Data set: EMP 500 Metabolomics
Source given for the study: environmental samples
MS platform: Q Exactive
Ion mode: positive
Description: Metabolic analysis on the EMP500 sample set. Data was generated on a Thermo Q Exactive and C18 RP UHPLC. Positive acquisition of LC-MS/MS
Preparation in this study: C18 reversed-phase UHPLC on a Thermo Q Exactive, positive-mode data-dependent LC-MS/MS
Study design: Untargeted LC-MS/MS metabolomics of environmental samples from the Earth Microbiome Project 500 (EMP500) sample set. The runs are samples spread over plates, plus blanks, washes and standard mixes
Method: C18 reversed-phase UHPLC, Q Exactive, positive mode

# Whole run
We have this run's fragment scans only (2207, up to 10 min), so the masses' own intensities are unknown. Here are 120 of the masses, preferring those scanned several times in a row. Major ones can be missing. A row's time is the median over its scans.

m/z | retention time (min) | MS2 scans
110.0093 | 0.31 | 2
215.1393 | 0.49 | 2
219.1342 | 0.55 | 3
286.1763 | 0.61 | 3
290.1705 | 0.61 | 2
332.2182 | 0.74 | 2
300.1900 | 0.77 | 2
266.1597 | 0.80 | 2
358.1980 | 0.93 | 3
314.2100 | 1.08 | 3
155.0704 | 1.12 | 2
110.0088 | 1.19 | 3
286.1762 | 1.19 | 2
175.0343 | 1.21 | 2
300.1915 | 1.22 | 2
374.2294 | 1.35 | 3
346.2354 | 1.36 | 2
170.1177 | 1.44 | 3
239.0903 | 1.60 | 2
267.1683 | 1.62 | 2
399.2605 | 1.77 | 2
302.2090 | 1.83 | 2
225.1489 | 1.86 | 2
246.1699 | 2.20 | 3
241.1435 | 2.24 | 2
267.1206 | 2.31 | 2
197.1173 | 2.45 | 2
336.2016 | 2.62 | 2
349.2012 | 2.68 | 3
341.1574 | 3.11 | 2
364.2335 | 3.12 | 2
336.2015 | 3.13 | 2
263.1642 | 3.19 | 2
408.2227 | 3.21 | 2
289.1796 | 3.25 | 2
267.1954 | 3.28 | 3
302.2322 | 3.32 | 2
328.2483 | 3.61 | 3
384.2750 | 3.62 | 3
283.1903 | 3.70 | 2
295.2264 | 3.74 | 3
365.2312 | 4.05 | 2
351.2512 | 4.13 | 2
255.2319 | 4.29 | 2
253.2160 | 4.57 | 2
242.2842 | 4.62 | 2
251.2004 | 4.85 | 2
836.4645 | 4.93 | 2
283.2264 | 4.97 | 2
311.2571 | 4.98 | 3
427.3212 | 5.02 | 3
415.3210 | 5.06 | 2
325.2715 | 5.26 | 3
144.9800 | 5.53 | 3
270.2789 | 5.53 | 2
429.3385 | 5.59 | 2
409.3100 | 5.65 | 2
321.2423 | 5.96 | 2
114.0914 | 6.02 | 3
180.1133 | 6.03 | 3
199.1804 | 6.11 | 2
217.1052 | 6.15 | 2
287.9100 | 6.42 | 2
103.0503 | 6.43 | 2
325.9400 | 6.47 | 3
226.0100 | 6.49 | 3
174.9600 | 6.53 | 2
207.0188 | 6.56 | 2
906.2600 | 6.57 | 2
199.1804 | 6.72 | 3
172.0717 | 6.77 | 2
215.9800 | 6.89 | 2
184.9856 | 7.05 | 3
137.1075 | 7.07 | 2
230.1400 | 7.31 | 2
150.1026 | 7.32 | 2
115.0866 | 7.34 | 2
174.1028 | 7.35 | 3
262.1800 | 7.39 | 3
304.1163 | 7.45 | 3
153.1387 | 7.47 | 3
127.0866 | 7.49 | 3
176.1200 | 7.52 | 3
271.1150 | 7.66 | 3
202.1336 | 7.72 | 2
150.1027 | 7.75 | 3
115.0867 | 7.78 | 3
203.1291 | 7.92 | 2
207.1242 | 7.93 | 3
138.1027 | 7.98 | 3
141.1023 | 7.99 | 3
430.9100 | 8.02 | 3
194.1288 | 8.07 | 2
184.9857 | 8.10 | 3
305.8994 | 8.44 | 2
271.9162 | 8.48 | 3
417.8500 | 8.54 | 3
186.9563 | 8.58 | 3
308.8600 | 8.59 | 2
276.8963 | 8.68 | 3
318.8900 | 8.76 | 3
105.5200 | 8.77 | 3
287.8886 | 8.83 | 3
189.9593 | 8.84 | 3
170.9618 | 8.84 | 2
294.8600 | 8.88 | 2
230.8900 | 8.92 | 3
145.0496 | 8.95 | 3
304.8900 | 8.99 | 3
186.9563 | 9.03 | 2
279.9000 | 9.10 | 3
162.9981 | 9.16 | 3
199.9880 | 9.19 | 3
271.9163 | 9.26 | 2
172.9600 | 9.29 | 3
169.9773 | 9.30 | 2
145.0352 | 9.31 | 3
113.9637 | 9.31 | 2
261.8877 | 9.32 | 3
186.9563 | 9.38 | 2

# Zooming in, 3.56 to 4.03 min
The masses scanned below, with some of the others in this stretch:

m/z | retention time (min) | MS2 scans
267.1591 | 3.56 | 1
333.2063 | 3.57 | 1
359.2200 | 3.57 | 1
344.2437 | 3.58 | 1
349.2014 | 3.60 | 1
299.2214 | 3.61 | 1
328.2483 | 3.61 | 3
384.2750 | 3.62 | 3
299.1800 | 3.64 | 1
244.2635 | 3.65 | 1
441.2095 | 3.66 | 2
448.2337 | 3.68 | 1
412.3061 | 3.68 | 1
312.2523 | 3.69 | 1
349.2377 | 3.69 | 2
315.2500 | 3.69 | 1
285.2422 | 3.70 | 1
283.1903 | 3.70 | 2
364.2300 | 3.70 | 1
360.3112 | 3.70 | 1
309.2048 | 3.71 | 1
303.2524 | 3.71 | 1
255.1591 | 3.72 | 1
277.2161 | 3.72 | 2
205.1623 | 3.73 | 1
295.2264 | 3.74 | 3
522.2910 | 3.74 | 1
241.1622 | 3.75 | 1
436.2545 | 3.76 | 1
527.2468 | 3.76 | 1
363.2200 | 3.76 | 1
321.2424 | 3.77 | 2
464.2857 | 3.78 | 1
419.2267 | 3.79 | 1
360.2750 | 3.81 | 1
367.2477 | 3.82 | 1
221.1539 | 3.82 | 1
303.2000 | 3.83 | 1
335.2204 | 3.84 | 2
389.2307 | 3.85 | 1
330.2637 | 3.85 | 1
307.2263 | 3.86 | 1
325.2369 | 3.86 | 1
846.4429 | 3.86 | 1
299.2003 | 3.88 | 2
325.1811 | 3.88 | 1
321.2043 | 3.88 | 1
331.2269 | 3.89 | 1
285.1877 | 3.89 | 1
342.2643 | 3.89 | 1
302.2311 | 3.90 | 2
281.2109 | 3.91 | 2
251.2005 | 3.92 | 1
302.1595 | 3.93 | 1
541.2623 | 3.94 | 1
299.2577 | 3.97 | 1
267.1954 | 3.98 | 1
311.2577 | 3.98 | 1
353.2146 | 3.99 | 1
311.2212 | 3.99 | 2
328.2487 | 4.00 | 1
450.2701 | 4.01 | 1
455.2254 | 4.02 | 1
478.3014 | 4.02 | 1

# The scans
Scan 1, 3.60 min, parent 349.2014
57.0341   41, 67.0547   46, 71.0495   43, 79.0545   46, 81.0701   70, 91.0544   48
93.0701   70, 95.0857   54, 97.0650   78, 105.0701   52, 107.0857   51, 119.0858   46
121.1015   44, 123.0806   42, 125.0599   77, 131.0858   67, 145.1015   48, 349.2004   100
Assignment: Ion formula C20H29O5+; adduct and structure open. Confidence 1.00.

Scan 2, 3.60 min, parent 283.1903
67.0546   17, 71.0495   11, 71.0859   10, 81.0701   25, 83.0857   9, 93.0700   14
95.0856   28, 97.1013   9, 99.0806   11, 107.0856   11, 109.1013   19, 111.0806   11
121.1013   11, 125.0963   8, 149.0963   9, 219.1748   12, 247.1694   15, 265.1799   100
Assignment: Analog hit: FA 18:2;O3 | [M+H-H2O]+ | delta -28.0313 | -C2H4. That gives C16H27O4+. The link is tentative.

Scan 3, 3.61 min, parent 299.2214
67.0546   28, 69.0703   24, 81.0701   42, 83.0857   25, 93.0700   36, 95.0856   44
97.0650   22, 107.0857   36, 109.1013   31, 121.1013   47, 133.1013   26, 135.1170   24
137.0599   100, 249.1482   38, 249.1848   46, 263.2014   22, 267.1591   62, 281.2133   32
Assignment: Ion formula C17H31O4+; adduct and structure open. Confidence 1.00.

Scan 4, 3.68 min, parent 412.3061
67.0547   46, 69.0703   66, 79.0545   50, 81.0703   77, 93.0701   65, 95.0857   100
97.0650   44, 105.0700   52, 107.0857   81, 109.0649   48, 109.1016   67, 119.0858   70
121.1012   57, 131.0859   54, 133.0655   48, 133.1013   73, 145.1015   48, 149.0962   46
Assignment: Ion formula C23H42NO5+; adduct and structure open. Confidence 1.00.

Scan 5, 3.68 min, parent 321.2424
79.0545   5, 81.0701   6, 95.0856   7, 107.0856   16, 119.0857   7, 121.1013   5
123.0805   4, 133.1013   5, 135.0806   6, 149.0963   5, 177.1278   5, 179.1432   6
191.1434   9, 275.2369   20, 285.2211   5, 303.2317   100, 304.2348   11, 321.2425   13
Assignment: Tentatively 12,15-Epoxy-13,14-dimethyloctadeca-12,14,16-trienoic acid, CC=Cc1oc(CCCCCCCCCCC(=O)O)c(C)c1C or a related isomer (C20H32O3, [M+H]+). Confidence 0.56.

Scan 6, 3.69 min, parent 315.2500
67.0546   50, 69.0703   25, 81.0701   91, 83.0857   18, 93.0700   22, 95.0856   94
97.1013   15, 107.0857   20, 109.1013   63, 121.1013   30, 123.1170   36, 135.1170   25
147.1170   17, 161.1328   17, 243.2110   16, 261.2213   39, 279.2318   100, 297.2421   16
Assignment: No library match. No confident formula. Small ions: 109.1013 C8H13+, 95.0856 C7H11+, 81.0701 C6H9+, 69.0703 C5H9+, 67.0546 C5H7+.

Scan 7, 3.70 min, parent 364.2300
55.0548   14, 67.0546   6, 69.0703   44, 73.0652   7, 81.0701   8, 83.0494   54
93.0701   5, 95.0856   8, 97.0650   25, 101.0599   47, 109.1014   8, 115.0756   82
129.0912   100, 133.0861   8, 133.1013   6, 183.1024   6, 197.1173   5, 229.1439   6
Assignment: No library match. Formula candidates: C21H34NO2S+, score 0.14. Small ions: 109.1014 C8H13+, 95.0856 C7H11+, 81.0701 C6H9+, 69.0703 C5H9+, 55.0548 C4H7+.

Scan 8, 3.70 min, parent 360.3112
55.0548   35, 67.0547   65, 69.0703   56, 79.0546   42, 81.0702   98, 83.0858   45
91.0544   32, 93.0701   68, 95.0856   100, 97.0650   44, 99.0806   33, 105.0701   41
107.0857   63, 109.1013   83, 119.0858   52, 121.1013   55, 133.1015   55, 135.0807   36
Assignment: C20H42NO4+; most likely C20H38O4 as [M+NH4]+. No structure assigned. Confidence 0.81.

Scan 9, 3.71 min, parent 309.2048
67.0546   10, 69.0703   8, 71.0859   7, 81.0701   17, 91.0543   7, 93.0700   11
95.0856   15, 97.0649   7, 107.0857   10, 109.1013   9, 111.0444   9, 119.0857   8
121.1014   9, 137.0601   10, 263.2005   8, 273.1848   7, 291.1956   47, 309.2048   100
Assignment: A weak lead: FA 18:4;O2, C18H28O4, [M+H]+. Confidence 0.57.

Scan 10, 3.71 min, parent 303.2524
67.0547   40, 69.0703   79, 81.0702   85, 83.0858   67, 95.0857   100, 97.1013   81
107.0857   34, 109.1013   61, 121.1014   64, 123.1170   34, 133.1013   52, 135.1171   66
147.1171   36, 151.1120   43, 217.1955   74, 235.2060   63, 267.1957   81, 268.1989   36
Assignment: Fragments: 217.1955 C16H25+, 97.1013 C7H13+, 95.0857 C7H11+, 83.0858 C6H11+, 81.0702 C6H9+, 69.0703 C5H9+. C17H35O4+; most likely C17H34O4 as [M+H]+. No structure assigned. Confidence 0.90.

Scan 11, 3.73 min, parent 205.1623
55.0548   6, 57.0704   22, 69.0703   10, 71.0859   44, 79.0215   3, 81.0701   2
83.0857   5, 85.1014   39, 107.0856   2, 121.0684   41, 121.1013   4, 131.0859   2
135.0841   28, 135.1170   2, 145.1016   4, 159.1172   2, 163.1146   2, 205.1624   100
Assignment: C11H25OS+; most likely C11H24OS as [M+H]+. No structure assigned. Confidence 0.95.

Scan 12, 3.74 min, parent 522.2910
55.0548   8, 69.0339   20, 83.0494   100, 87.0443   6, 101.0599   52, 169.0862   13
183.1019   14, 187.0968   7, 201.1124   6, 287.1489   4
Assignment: C24H44NO11+; most likely C24H40O11 as [M+NH4]+. No structure assigned. Confidence 0.99. Likely class: Carboxylic acids and derivatives.

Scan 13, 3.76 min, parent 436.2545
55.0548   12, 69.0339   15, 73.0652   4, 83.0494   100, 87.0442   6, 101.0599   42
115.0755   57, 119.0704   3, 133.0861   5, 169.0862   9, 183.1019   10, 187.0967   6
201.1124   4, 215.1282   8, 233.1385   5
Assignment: C20H38NO9+; most likely C20H34O9 as [M+NH4]+. No structure assigned. Confidence 0.99.

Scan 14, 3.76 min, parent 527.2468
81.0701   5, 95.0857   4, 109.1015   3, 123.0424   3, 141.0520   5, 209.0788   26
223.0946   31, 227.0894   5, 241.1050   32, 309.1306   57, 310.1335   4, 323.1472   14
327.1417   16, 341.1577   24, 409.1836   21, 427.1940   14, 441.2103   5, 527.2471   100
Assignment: Appears at about the same time as scan 12, and the two masses fit one molecule, C24H40O11, as [M+NH4]+ there and [M+Na]+ here. The ion is then C24H40NaO11+.

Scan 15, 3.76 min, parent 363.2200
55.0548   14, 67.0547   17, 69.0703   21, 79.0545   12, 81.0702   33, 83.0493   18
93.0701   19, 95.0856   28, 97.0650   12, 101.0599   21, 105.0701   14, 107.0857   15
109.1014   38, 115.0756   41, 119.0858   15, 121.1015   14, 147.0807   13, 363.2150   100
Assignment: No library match. Formula candidates: C18H35O5S+, score 0.39; C20H32N2O2P+, score 0.13. Small ions: 109.1014 C8H13+, 95.0856 C7H11+, 93.0701 C7H9+, 81.0702 C6H9+, 69.0703 C5H9+.

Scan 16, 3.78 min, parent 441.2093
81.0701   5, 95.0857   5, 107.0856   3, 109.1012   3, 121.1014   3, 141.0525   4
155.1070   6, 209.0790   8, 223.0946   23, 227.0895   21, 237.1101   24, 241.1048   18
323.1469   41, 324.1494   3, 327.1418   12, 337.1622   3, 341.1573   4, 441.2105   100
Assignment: Fragments: 323.1469 C15H24NaO6+, 237.1101 C11H18NaO4+. C20H34NaO9+; most likely C20H34O9 as [M+Na]+. No structure assigned. Confidence 0.96.

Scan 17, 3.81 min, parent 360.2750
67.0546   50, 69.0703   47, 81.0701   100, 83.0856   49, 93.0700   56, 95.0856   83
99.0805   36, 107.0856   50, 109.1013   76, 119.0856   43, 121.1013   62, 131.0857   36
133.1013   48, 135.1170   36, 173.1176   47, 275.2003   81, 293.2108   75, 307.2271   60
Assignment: A weak lead: FA 18:2;O3 methyl ester, C19H34O5, [M+NH4]+. Confidence 0.52.

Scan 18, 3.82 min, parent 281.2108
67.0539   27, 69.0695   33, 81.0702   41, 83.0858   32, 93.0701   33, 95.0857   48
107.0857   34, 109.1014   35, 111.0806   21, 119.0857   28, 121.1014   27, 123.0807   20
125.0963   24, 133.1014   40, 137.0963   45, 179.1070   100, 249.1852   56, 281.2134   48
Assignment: Ion formula C17H29O3+; adduct and structure open. Confidence 1.00.

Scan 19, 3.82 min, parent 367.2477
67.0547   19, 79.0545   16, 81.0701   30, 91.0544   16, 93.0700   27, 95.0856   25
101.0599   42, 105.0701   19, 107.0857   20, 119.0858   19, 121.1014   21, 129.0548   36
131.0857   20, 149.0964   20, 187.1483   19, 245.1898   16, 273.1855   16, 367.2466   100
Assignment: Ion formula C21H35O5+; adduct and structure open. Confidence 1.00.

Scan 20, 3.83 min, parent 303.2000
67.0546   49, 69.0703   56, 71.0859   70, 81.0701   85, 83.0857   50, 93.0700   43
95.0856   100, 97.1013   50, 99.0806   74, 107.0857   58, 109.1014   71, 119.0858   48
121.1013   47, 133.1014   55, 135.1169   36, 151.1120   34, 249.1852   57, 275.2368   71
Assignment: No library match. Formula candidates: C16H31O3S+, score 0.60. Small ions: 109.1014 C8H13+, 95.0856 C7H11+, 81.0701 C6H9+, 71.0859 C5H11+, 69.0703 C5H9+.

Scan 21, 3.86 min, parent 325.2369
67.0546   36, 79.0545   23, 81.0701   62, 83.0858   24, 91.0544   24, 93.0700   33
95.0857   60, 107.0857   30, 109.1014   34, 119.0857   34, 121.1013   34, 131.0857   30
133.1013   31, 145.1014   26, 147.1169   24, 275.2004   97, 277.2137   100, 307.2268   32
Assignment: Comes out with scan 17, and the two masses fit one molecule, C19H34O5, as [M+NH4]+ there and [M+H-H2O]+ here. So this ion is probably C19H33O4+.

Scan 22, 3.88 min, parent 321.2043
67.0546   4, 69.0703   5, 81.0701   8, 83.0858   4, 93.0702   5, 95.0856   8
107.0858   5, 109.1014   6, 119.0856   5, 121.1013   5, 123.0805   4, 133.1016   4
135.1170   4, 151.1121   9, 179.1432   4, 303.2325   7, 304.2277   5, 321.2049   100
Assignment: Tentative composition C17H30NaO4+. Confidence 0.59.

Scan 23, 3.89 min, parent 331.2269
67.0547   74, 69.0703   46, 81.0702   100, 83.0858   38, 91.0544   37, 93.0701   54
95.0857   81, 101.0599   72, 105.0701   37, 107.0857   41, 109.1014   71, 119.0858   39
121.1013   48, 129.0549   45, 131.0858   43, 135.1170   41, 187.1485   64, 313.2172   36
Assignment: Ion formula C21H31O3+; adduct and structure open. A better scan would help confirm this. Confidence 0.98.

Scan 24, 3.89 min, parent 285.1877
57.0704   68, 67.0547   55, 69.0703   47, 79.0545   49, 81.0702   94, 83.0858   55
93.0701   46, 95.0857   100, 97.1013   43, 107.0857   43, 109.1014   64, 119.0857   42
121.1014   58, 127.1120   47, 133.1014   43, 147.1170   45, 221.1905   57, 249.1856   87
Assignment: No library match. Formula candidates: C16H29O2S+, score 0.43. Small ions: 109.1014 C8H13+, 95.0857 C7H11+, 83.0858 C6H11+, 81.0702 C6H9+, 57.0704 C4H9+.

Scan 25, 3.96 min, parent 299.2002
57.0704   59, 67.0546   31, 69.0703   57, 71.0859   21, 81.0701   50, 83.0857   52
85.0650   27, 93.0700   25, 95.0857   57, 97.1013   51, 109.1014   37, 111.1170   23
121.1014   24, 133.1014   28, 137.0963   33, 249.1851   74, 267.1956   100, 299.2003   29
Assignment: Tentative composition C20H27O2+. Confidence 0.68.

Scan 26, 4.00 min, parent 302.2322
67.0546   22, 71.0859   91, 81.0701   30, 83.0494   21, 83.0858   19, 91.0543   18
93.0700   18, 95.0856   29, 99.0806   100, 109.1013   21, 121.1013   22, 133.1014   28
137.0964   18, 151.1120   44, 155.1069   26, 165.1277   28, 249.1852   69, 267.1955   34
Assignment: Tentative composition C16H32NO4+. Confidence 0.83.

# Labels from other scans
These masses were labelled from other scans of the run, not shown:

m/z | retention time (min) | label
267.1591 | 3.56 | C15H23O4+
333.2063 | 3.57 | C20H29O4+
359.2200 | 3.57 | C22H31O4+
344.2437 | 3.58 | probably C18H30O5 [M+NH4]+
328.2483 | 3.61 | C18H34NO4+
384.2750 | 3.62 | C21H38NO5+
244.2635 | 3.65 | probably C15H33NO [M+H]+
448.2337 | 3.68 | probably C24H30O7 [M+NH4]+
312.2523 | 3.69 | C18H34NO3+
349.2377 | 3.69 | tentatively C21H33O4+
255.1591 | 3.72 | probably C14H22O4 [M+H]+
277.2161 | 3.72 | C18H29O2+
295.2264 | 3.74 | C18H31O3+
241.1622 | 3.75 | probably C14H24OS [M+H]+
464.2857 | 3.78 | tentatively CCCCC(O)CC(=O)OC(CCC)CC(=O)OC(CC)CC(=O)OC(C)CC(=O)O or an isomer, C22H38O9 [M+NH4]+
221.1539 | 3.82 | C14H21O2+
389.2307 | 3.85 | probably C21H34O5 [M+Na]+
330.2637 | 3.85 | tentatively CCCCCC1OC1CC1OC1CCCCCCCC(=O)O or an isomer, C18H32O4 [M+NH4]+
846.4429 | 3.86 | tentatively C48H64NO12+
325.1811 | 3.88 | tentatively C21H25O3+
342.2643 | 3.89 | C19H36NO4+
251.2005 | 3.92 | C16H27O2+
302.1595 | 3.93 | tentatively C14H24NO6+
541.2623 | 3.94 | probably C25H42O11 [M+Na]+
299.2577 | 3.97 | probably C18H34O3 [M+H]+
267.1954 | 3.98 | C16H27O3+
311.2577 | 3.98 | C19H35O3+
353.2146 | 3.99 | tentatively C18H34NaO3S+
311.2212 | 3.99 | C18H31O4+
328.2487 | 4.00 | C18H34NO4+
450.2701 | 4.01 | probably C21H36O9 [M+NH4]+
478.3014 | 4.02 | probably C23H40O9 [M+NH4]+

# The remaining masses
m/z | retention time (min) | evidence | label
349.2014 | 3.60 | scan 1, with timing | C20H29O5+, though it may just be [M+Na]+ of the molecule that gives 344.2437 (C18H30O5)
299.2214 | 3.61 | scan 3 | C17H31O4+
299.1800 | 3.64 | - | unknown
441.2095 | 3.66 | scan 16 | probably C20H34O9 [M+Na]+
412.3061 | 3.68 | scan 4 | C23H42NO5+
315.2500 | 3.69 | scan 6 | unknown
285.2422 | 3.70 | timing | probably [M+H-H2O]+ of the molecule that gives 303.2524 (C17H34O4)
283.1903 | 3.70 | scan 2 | C16H27O4+
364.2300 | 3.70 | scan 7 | unknown
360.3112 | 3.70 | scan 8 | probably C20H38O4 [M+NH4]+
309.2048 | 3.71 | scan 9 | tentatively FA 18:4;O2, C18H28O4 [M+H]+
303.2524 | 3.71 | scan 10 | probably C17H34O4 [M+H]+
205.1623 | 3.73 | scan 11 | probably C11H24OS [M+H]+
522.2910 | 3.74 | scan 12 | probably C24H40O11 [M+NH4]+
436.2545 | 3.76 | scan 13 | probably C20H34O9 [M+NH4]+
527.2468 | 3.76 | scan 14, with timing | probably [M+Na]+ of the molecule that gives 522.2910 (C24H40O11)
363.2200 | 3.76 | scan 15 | unknown
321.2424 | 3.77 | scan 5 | tentatively 12,15-Epoxy-13,14-dimethyloctadeca-12,14,16-trienoic acid or an isomer, C20H32O3 [M+H]+
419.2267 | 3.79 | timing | probably [M+H]+ of the molecule that gives 436.2545 (C20H34O9)
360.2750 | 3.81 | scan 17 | tentatively FA 18:2;O3 methyl ester, C19H34O5 [M+NH4]+
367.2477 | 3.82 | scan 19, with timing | probably [M+H]+ of the molecule that gives 389.2307 (C21H34O5)
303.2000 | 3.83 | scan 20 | unknown
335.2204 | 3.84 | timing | probably [M+Na]+ of the molecule that gives 330.2637 (tentatively CCCCCC1OC1CC1OC1CCCCCCCC(=O)O or an isomer)
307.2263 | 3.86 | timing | probably [M+H-2H2O]+ of the molecule that gives 360.2750 (tentatively FA 18:2;O3 methyl ester)
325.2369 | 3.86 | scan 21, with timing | probably [M+H-H2O]+ of the molecule that gives 360.2750 (tentatively FA 18:2;O3 methyl ester)
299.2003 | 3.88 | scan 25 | tentatively C20H27O2+
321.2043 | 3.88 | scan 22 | tentatively C17H30NaO4+
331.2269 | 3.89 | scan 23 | probably C21H31O3+
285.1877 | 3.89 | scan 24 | unknown
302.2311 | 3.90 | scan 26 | tentatively C16H32NO4+
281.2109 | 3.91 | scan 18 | C17H29O3+
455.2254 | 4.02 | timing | probably [M+Na]+ of the molecule that gives 450.2701 (C21H36O9)

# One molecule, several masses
- At 3.71 min, 2 masses probably come from one molecule, C17H34O4: 303.2524 [M+H]+ and 285.2422 [M+H-H2O]+.
- At 3.74 min, 2 masses probably come from one molecule, C24H40O11: 522.2910 [M+NH4]+ and 527.2468 [M+Na]+.
- At 3.76 min, 2 masses probably come from one molecule, C20H34O9: 436.2545 [M+NH4]+ and 419.2267 [M+H]+.
- At 3.81 min, 3 masses probably come from one molecule, tentatively FA 18:2;O3 methyl ester (C19H34O5): 360.2750 [M+NH4]+, 325.2369 [M+H-H2O]+ and 307.2263 [M+H-2H2O]+.
- At 3.85 min, 2 masses probably come from one molecule, C21H34O5: 389.2307 [M+Na]+ and 367.2477 [M+H]+.
- At 3.85 min, 2 masses probably come from one molecule, tentatively CCCCCC1OC1CC1OC1CCCCCCCC(=O)O or an isomer (C18H32O4): 330.2637 [M+NH4]+ and 335.2204 [M+Na]+.
- At 4.01 min, 2 masses probably come from one molecule, C21H36O9: 450.2701 [M+NH4]+ and 455.2254 [M+Na]+.